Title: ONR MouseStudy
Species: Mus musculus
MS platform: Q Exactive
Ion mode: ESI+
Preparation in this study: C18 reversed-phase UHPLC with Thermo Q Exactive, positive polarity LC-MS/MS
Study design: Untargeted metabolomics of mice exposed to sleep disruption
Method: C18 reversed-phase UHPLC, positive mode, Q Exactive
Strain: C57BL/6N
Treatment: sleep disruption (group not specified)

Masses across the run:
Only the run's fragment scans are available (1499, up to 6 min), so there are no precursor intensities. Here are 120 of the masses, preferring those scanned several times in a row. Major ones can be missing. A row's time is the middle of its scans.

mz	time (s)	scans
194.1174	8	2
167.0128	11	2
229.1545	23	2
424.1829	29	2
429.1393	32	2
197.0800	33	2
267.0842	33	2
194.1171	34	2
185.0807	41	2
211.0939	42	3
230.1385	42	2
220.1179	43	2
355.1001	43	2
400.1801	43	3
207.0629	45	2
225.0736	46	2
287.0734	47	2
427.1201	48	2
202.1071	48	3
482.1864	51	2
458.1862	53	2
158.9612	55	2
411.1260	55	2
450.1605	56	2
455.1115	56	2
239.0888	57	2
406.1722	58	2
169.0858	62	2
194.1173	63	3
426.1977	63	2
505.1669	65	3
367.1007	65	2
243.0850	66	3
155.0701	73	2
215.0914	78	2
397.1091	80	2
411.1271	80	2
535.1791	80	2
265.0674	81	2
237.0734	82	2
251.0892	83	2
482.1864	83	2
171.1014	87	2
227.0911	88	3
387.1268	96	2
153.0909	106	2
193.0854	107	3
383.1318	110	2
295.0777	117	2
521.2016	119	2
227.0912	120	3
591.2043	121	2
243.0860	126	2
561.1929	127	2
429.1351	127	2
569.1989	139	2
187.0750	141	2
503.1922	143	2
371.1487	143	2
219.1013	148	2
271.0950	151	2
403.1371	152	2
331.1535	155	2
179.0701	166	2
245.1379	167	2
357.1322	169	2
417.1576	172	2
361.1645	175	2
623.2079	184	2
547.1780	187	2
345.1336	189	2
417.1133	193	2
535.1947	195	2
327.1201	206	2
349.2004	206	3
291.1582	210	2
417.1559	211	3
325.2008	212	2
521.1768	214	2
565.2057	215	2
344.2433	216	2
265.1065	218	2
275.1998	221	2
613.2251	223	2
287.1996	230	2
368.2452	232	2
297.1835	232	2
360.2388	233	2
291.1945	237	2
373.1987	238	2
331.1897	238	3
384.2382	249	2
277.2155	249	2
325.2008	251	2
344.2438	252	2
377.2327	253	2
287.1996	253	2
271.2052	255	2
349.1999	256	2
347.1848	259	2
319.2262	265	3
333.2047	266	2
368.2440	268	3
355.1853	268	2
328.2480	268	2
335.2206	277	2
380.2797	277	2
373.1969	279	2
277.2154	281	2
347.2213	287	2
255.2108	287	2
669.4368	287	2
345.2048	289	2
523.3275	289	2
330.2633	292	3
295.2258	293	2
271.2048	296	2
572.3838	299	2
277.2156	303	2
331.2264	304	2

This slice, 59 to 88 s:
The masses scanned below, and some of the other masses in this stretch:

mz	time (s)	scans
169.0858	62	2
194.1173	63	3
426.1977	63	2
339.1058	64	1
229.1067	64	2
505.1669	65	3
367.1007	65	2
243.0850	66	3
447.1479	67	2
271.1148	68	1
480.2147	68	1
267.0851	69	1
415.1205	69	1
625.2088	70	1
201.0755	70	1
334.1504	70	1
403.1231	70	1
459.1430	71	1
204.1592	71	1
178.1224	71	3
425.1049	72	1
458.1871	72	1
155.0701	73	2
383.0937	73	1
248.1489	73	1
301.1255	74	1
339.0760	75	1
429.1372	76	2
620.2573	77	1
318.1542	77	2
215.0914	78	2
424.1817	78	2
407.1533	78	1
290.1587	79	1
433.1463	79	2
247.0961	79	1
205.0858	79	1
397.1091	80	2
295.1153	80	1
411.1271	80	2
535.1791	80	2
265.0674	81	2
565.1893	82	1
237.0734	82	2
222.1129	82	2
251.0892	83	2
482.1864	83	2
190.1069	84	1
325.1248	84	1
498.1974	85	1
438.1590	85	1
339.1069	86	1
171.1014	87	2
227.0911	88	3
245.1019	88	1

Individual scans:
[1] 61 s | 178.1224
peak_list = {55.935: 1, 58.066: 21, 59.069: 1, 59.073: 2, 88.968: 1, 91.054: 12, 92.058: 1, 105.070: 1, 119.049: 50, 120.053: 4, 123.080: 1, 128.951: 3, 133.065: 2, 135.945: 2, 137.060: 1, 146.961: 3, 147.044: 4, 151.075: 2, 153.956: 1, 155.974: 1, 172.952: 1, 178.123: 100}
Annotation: Ion formula C11H16NO+; adduct and structure open. Estimated probability 1.00.
Peak formulas, by exact mass: 178.123: C11H16NO+ precursor | 119.049: C8H7O+ (loss of C3H9N) | 91.054: C7H7+ (loss of C4H9NO) | 58.066: C3H8N+
Chance of each structure for C11H16NO [M]+: (3-formylphenyl)methyl-trimethylazanium, C[N+](C)(C)Cc1cccc(C=O)c1 0.18 | (2-formylphenyl)methyl-trimethylazanium, C[N+](C)(C)Cc1ccccc1C=O 0.18 | trimethyl(phenacyl)azanium, C[N+](C)(C)CC(=O)c1ccccc1 0.16 | (4-formylphenyl)methyl-trimethylazanium, C[N+](C)(C)Cc1ccc(C=O)cc1 0.04 | not listed 0.44

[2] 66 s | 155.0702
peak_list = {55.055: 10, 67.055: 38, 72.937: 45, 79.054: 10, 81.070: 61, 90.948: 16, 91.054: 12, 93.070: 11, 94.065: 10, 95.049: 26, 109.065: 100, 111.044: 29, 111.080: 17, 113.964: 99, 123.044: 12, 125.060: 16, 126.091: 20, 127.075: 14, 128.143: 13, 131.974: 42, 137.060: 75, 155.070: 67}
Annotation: Ion C8H11O3+, likely [M+H]+ of C8H10O3; structure open. Estimated probability 0.73.
Peak formulas, by exact mass: 155.070: C8H11O3+ precursor | 127.075: C7H11O2+ (loss of CO) | 125.060: C7H9O2+ (loss of CH2O) | 123.044: C7H7O2+ (loss of CH4O) | 111.080: C7H11O+ (loss of CO2) | 111.044: C6H7O2+ (loss of C2H4O) | 109.065: C7H9O+ (loss of CH2O2) | 95.049: C6H7O+ (loss of C2H4O2) | 93.070: C7H9+ (loss of CH2O3) | 91.054: C7H7+ (loss of CH2O2 + H2O) | 81.070: C6H9+ (loss of C2H2O3) | 79.054: C6H7+ (loss of C2H4O3) | 67.055: C5H7+ (loss of C3H4O3) | 55.055: C4H7+

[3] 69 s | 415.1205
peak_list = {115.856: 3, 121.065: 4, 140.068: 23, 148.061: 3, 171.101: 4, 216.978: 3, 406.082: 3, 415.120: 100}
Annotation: Best ion formula, uncertain: C16H24NaO11+. This ion alone may not settle the call.

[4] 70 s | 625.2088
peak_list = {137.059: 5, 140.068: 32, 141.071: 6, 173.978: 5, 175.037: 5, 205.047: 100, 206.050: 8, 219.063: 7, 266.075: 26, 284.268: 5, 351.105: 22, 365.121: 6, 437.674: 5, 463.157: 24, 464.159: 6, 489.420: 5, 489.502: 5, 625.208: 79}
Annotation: Ion C27H38NaO15+, likely [M+Na]+ of C27H38O15; structure open. Estimated probability 0.96.
Peak formulas, by exact mass: 625.208: C27H38NaO15+ precursor | 463.157: C21H28NaO10+ | 365.121: C16H22NaO8+ | 351.105: C15H20NaO8+ | 266.075: C11H15NaO6+• | 219.063: C10H12NaO4+ | 205.047: C9H10NaO4+ | 175.037: C8H8NaO3+
Chance of each structure for C27H38O15 [M+Na]+: COc1cc(C(O)C(CO)Oc2c(OC)cc(C(O)C(O)CO)cc2OC)ccc1OC1OC(CO)C(O)C(O)C1O (in silico) 0.20 | not listed 0.80

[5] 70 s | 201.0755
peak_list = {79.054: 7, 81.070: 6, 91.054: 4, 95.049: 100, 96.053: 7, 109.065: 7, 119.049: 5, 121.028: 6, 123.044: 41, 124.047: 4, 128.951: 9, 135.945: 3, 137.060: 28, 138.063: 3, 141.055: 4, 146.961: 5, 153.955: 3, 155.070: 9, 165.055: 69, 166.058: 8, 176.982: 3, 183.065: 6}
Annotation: Ion C9H13O5+, likely [M+H]+ of C9H12O5; structure open. Estimated probability 0.85.
Peak formulas, by exact mass: 183.065: C9H11O4+ (loss of H2O) | 165.055: C9H9O3+ (loss of 2 H2O) | 155.070: C8H11O3+ (loss of CH2O2) | 123.044: C7H7O2+ (loss of C2H6O3) | 121.028: C7H5O2+ | 119.049: C8H7O+ | 109.065: C7H9O+ (loss of C2H4O4) | 95.049: C6H7O+ | 81.070: C6H9+ | 79.054: C6H7+

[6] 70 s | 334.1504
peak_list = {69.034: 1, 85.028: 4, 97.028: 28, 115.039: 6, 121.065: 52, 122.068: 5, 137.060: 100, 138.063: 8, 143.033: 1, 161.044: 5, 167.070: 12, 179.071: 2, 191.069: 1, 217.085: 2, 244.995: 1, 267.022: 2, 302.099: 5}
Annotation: Best ion formula, uncertain: C14H24NO8+. This scan alone may not settle the call. Estimated probability 0.64.
Peak formulas, by exact mass: 167.070: C9H11O3+ | 161.044: C6H9O5+ | 115.039: C5H7O3+ | 97.028: C5H5O2+ | 85.028: C4H5O2+

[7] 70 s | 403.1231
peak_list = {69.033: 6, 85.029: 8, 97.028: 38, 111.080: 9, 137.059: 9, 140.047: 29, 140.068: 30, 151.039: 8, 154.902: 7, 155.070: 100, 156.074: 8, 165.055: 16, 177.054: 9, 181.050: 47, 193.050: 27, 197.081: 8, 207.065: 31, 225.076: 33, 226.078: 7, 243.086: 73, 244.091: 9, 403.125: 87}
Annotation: Ion C17H23O11+, likely [M+H]+ of C17H22O11; structure open. Estimated probability 0.86.
Peak formulas, by exact mass: 403.125: C17H23O11+ precursor | 243.086: C11H15O6+ | 225.076: C11H13O5+ | 207.065: C11H11O4+ | 197.081: C10H13O4+ | 193.050: C10H9O4+ | 181.050: C9H9O4+ | 177.054: C10H9O3+ | 165.055: C9H9O3+ | 155.070: C8H11O3+ | 151.039: C8H7O3+ | 140.047: C7H8O3+• | 111.080: C7H11O+ | 97.028: C5H5O2+ | 85.029: C4H5O2+ | 69.033: C4H5O+

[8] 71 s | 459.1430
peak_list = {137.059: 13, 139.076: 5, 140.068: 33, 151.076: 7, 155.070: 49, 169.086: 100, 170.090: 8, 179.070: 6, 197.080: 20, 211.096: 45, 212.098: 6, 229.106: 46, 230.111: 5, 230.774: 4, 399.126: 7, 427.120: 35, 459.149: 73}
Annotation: Low-mass fragments fit 155.070 C8H11O3+, 151.076 C9H11O2+.

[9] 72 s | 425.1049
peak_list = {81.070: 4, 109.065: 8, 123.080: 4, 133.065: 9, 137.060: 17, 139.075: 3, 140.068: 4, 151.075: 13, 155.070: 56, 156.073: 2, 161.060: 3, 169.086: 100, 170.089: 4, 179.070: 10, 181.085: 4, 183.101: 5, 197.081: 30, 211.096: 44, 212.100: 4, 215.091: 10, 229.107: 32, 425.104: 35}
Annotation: Comes out with scan 7, and the two masses fit one molecule, C17H22O11, as [M+H]+ there and [M+Na]+ here. The ion is then C17H22NaO11+.
Peak formulas, by exact mass: 425.104: C17H22NaO11+ precursor | 229.107: C11H17O5+ | 215.091: C10H15O5+ | 211.096: C11H15O4+ | 197.081: C10H13O4+ | 183.101: C10H15O3+ | 179.070: C10H11O3+ | 169.086: C9H13O3+ | 155.070: C8H11O3+ | 151.075: C9H11O2+ | 133.065: C9H9O+ | 123.080: C8H11O+ | 109.065: C7H9O+ | 81.070: C6H9+

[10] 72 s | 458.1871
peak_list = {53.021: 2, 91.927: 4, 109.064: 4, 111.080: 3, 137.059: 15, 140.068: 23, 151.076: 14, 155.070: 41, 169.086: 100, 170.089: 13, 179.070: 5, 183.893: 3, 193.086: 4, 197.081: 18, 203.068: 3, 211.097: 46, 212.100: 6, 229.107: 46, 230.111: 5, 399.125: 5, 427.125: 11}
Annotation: Best ion formula, uncertain: C17H32NO13+. Estimated probability 0.51.
Peak formulas, by exact mass: 229.107: C11H17O5+ | 211.097: C11H15O4+ | 197.081: C10H13O4+ | 179.070: C10H11O3+ | 169.086: C9H13O3+ | 155.070: C8H11O3+ | 151.076: C9H11O2+

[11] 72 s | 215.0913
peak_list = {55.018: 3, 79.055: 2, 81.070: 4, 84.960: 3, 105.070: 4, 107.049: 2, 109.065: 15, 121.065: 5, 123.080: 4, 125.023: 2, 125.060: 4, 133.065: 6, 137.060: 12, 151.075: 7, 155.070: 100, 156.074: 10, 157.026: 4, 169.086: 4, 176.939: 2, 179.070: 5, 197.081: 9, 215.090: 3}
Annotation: Ion C10H15O5+, likely [M+H]+ of C10H14O5; structure open. Estimated probability 0.97.
Peak formulas, by exact mass: 215.090: C10H15O5+ precursor | 197.081: C10H13O4+ (loss of H2O) | 179.070: C10H11O3+ (loss of 2 H2O) | 155.070: C8H11O3+ (loss of C2H4O2) | 151.075: C9H11O2+ (loss of CH2O2 + H2O) | 133.065: C9H9O+ | 125.060: C7H9O2+ (loss of C3H6O3) | 109.065: C7H9O+ | 105.070: C8H9+ | 81.070: C6H9+

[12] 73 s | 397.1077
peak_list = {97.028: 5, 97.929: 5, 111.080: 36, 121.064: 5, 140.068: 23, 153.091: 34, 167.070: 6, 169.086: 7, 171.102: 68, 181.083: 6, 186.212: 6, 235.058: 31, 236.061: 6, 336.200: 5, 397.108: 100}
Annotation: Low-mass fragments fit 171.102 C9H15O3+, 111.080 C7H11O+.

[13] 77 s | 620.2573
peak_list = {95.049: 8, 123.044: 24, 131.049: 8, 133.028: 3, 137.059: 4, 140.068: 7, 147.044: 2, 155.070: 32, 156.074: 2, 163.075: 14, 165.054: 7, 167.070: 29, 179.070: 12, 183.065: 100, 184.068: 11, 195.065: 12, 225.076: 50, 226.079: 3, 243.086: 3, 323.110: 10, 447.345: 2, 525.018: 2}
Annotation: Ion C27H42NO15+, likely [M+NH4]+ of C27H38O15; structure open. Estimated probability 0.99.
Peak formulas, by exact mass: 225.076: C11H13O5+ | 195.065: C10H11O4+ | 183.065: C9H11O4+ | 179.070: C10H11O3+ | 167.070: C9H11O3+ | 165.054: C9H9O3+ | 163.075: C10H11O2+ | 155.070: C8H11O3+ | 131.049: C9H7O+ | 123.044: C7H7O2+ | 95.049: C6H7O+
Chance of each structure for C27H38O15 [M+NH4]+: COc1cc(C(O)C(CO)Oc2c(OC)cc(C(O)C(O)CO)cc2OC)ccc1OC1OC(CO)C(O)C(O)C1O (in silico) 0.09 | COc1cc(C(OC2OC(CO)C(O)C(O)C2O)C(CO)Oc2c(OC)cc(C(O)C(O)CO)cc2OC)ccc1O (in silico) 0.05 | not listed 0.86

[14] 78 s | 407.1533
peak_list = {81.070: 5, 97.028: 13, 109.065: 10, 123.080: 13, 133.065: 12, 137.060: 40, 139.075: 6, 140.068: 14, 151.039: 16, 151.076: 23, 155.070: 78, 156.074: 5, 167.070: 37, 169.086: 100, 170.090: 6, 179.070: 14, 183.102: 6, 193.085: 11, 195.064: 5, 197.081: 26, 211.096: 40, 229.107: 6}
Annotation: Best ion formula, uncertain: C17H27O11+. This ion alone may not settle the call. Estimated probability 0.81.
Peak formulas, by exact mass: 229.107: C11H17O5+ | 211.096: C11H15O4+ | 197.081: C10H13O4+ | 195.064: C10H11O4+ | 193.085: C11H13O3+ | 183.102: C10H15O3+ | 179.070: C10H11O3+ | 169.086: C9H13O3+ | 167.070: C9H11O3+ | 155.070: C8H11O3+ | 151.076: C9H11O2+ | 151.039: C8H7O3+ | 139.075: C8H11O2+ | 133.065: C9H9O+ | 123.080: C8H11O+ | 109.065: C7H9O+ | 97.028: C5H5O2+ | 81.070: C6H9+

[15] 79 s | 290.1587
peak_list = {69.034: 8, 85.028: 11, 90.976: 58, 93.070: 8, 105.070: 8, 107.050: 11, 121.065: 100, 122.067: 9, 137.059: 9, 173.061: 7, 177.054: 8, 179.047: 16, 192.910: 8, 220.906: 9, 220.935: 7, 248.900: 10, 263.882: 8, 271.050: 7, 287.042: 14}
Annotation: Ion formula C13H24NO6+; adduct and structure open. Estimated probability 0.94.
Peak formulas, by exact mass: 177.054: C10H9O3+ | 107.050: C7H7O+ | 105.070: C8H9+ | 93.070: C7H9+ | 85.028: C4H5O2+ | 69.034: C4H5O+

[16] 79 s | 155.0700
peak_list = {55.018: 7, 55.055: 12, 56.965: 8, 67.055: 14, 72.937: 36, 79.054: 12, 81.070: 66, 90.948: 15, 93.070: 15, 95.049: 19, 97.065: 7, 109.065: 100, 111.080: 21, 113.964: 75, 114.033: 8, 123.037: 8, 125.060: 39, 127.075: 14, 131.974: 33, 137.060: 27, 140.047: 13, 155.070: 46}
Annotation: Ion formula C8H11O3+; adduct and structure open. Estimated probability 0.99.
Peak formulas, by exact mass: 155.070: C8H11O3+ precursor | 140.047: C7H8O3+• | 127.075: C7H11O2+ (loss of CO) | 125.060: C7H9O2+ (loss of CH2O) | 111.080: C7H11O+ (loss of CO2) | 109.065: C7H9O+ (loss of CH2O2) | 97.065: C6H9O+ (loss of C2H2O2) | 95.049: C6H7O+ (loss of C2H4O2) | 93.070: C7H9+ (loss of CH2O3) | 81.070: C6H9+ (loss of C2H2O3) | 79.054: C6H7+ (loss of C2H4O3) | 67.055: C5H7+ (loss of C3H4O3) | 55.055: C4H7+ | 55.018: C3H3O+

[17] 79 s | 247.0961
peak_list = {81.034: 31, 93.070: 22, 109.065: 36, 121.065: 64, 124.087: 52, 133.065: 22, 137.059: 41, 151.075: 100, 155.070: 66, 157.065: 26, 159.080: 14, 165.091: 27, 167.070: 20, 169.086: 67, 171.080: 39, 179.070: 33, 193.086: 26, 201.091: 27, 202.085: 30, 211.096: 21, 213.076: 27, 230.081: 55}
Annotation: Ion formula C14H15O4+; adduct and structure open. Estimated probability 1.00.
Peak formulas, by exact mass: 201.091: C13H13O2+ (loss of CH2O2) | 193.086: C11H13O3+ (loss of C3H2O) | 179.070: C10H11O3+ (loss of C4H4O) | 171.080: C12H11O+ (loss of C2H4O3) | 167.070: C9H11O3+ (loss of C5H4O) | 165.091: C10H13O2+ (loss of C4H2O2) | 159.080: C11H11O+ (loss of C3H4O3) | 157.065: C11H9O+ (loss of C3H6O3) | 155.070: C8H11O3+ (loss of C6H4O) | 151.075: C9H11O2+ (loss of C5H4O2) | 133.065: C9H9O+ | 109.065: C7H9O+ | 93.070: C7H9+ | 81.034: C5H5O+

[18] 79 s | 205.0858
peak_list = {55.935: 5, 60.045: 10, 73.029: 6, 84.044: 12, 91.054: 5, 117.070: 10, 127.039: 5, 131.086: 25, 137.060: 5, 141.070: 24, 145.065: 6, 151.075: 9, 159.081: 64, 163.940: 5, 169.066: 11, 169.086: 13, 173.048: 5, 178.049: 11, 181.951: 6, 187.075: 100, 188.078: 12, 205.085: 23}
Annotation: Ion formula C12H13O3+; adduct and structure open. Estimated probability 0.99.
Peak formulas, by exact mass: 205.085: C12H13O3+ precursor | 187.075: C12H11O2+ (loss of H2O) | 169.066: C12H9O+ (loss of 2 H2O) | 159.081: C11H11O+ (loss of CH2O2) | 151.075: C9H11O2+ (loss of C3H2O) | 145.065: C10H9O+ (loss of C2H4O2) | 141.070: C11H9+ (loss of CH2O2 + H2O) | 131.086: C10H11+ (loss of C2H2O3) | 127.039: C6H7O3+ (loss of C6H6) | 117.070: C9H9+ (loss of C3H4O3) | 91.054: C7H7+ | 73.029: C3H5O2+

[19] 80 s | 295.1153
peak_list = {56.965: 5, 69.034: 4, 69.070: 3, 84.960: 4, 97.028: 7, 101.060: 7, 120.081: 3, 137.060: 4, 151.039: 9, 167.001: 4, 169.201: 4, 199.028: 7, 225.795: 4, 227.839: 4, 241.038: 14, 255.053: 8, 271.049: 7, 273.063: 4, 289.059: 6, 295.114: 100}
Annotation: Low-mass fragments fit 120.081 C8H10N+, 101.060 C5H9O2+, 97.028 C5H5O2+, 69.070 C5H9+, 69.034 C4H5O+.

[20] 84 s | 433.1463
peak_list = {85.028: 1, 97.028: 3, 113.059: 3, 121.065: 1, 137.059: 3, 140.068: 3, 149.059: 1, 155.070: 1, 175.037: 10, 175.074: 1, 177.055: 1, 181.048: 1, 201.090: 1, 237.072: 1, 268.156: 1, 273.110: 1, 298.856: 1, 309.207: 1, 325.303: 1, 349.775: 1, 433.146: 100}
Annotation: Best ion formula, uncertain: C20H26NaO9+. Estimated probability 0.70.
Peak formulas, by exact mass: 433.146: C20H26NaO9+ precursor | 273.110: C14H18NaO4+ | 237.072: C10H14NaO5+ | 201.090: C13H13O2+ | 181.048: C9H9O4+ | 177.055: C10H9O3+ | 175.074: C9H12NaO2+ | 175.037: C8H8NaO3+ | 155.070: C8H11O3+ | 149.059: C9H9O2+ | 113.059: C6H9O2+ | 97.028: C5H5O2+ | 85.028: C4H5O2+

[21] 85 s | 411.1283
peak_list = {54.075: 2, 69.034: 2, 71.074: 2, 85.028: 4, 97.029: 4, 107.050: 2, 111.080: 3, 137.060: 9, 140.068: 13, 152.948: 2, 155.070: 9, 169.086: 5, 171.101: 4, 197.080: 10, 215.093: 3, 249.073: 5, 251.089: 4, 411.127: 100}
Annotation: Low-mass fragments fit 107.050 C7H7O+, 97.029 C5H5O2+, 85.028 C4H5O2+, 69.034 C4H5O+.

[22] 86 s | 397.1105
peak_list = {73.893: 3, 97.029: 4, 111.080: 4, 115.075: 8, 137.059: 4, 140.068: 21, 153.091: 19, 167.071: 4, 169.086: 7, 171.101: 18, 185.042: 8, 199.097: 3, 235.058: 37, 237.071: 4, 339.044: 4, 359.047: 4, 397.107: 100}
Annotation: Mass differences fit C6H10O5 to 235.058. Low-mass fragments fit 167.071 C9H11O3+, 115.075 C6H11O2+, 97.029 C5H5O2+.

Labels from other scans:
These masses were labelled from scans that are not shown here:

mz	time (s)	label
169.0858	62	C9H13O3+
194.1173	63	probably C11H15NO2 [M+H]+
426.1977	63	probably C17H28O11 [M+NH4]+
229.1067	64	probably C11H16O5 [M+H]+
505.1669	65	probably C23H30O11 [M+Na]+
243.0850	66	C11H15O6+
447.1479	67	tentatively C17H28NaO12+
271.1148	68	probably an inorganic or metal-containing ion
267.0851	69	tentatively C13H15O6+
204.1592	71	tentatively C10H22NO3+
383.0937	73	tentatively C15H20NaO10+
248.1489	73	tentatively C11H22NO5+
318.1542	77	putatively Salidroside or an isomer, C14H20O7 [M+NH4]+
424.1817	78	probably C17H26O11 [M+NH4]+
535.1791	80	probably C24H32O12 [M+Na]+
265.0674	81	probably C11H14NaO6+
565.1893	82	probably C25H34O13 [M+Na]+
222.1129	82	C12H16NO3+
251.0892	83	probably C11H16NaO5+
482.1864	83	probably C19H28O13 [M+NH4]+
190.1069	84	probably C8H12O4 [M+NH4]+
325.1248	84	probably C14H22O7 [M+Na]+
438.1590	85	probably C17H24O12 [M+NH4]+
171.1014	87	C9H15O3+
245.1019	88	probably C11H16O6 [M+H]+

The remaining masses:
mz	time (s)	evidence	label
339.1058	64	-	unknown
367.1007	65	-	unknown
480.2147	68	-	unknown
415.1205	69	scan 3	tentatively C16H24NaO11+
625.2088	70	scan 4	probably C27H38O15 [M+Na]+
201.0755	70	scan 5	probably C9H12O5 [M+H]+
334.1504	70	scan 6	tentatively C14H24NO8+
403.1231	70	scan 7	probably C17H22O11 [M+H]+
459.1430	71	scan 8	unknown
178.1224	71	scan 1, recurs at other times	C11H16NO+ (perhaps background, or a peak's tail)
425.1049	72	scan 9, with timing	probably [M+Na]+ of the molecule that gives 403.1231 (C17H22O11)
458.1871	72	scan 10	tentatively C17H32NO13+
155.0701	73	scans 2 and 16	probably C8H10O3 [M+H]+
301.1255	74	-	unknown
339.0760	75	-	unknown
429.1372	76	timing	probably [M+Na]+ of the molecule that gives 424.1817 (C17H26O11)
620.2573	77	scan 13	probably C27H38O15 [M+NH4]+
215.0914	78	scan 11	probably C10H14O5 [M+H]+
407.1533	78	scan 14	tentatively C17H27O11+
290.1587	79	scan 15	C13H24NO6+
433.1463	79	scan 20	tentatively C20H26NaO9+
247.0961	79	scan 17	C14H15O4+
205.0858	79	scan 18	C12H13O3+
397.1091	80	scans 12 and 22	unknown
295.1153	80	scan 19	unknown
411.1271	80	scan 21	unknown
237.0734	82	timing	probably [M+Na]+ of the molecule that gives 215.0914 (C10H14O5)
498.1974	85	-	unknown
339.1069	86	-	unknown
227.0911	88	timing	probably [M+H-H2O]+ of the molecule that gives 245.1019 (C11H16O6)

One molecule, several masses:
- At 70 s, 2 masses probably come from one molecule, C17H22O11: 403.1231 [M+H]+ and 425.1049 [M+Na]+.
- At 78 s, 2 masses probably come from one molecule, C10H14O5: 215.0914 [M+H]+ and 237.0734 [M+Na]+.
- At 78 s, 2 masses probably come from one molecule, C17H26O11: 424.1817 [M+NH4]+ and 429.1372 [M+Na]+.
- At 88 s, 2 masses probably come from one molecule, C11H16O6: 245.1019 [M+H]+ and 227.0911 [M+H-H2O]+.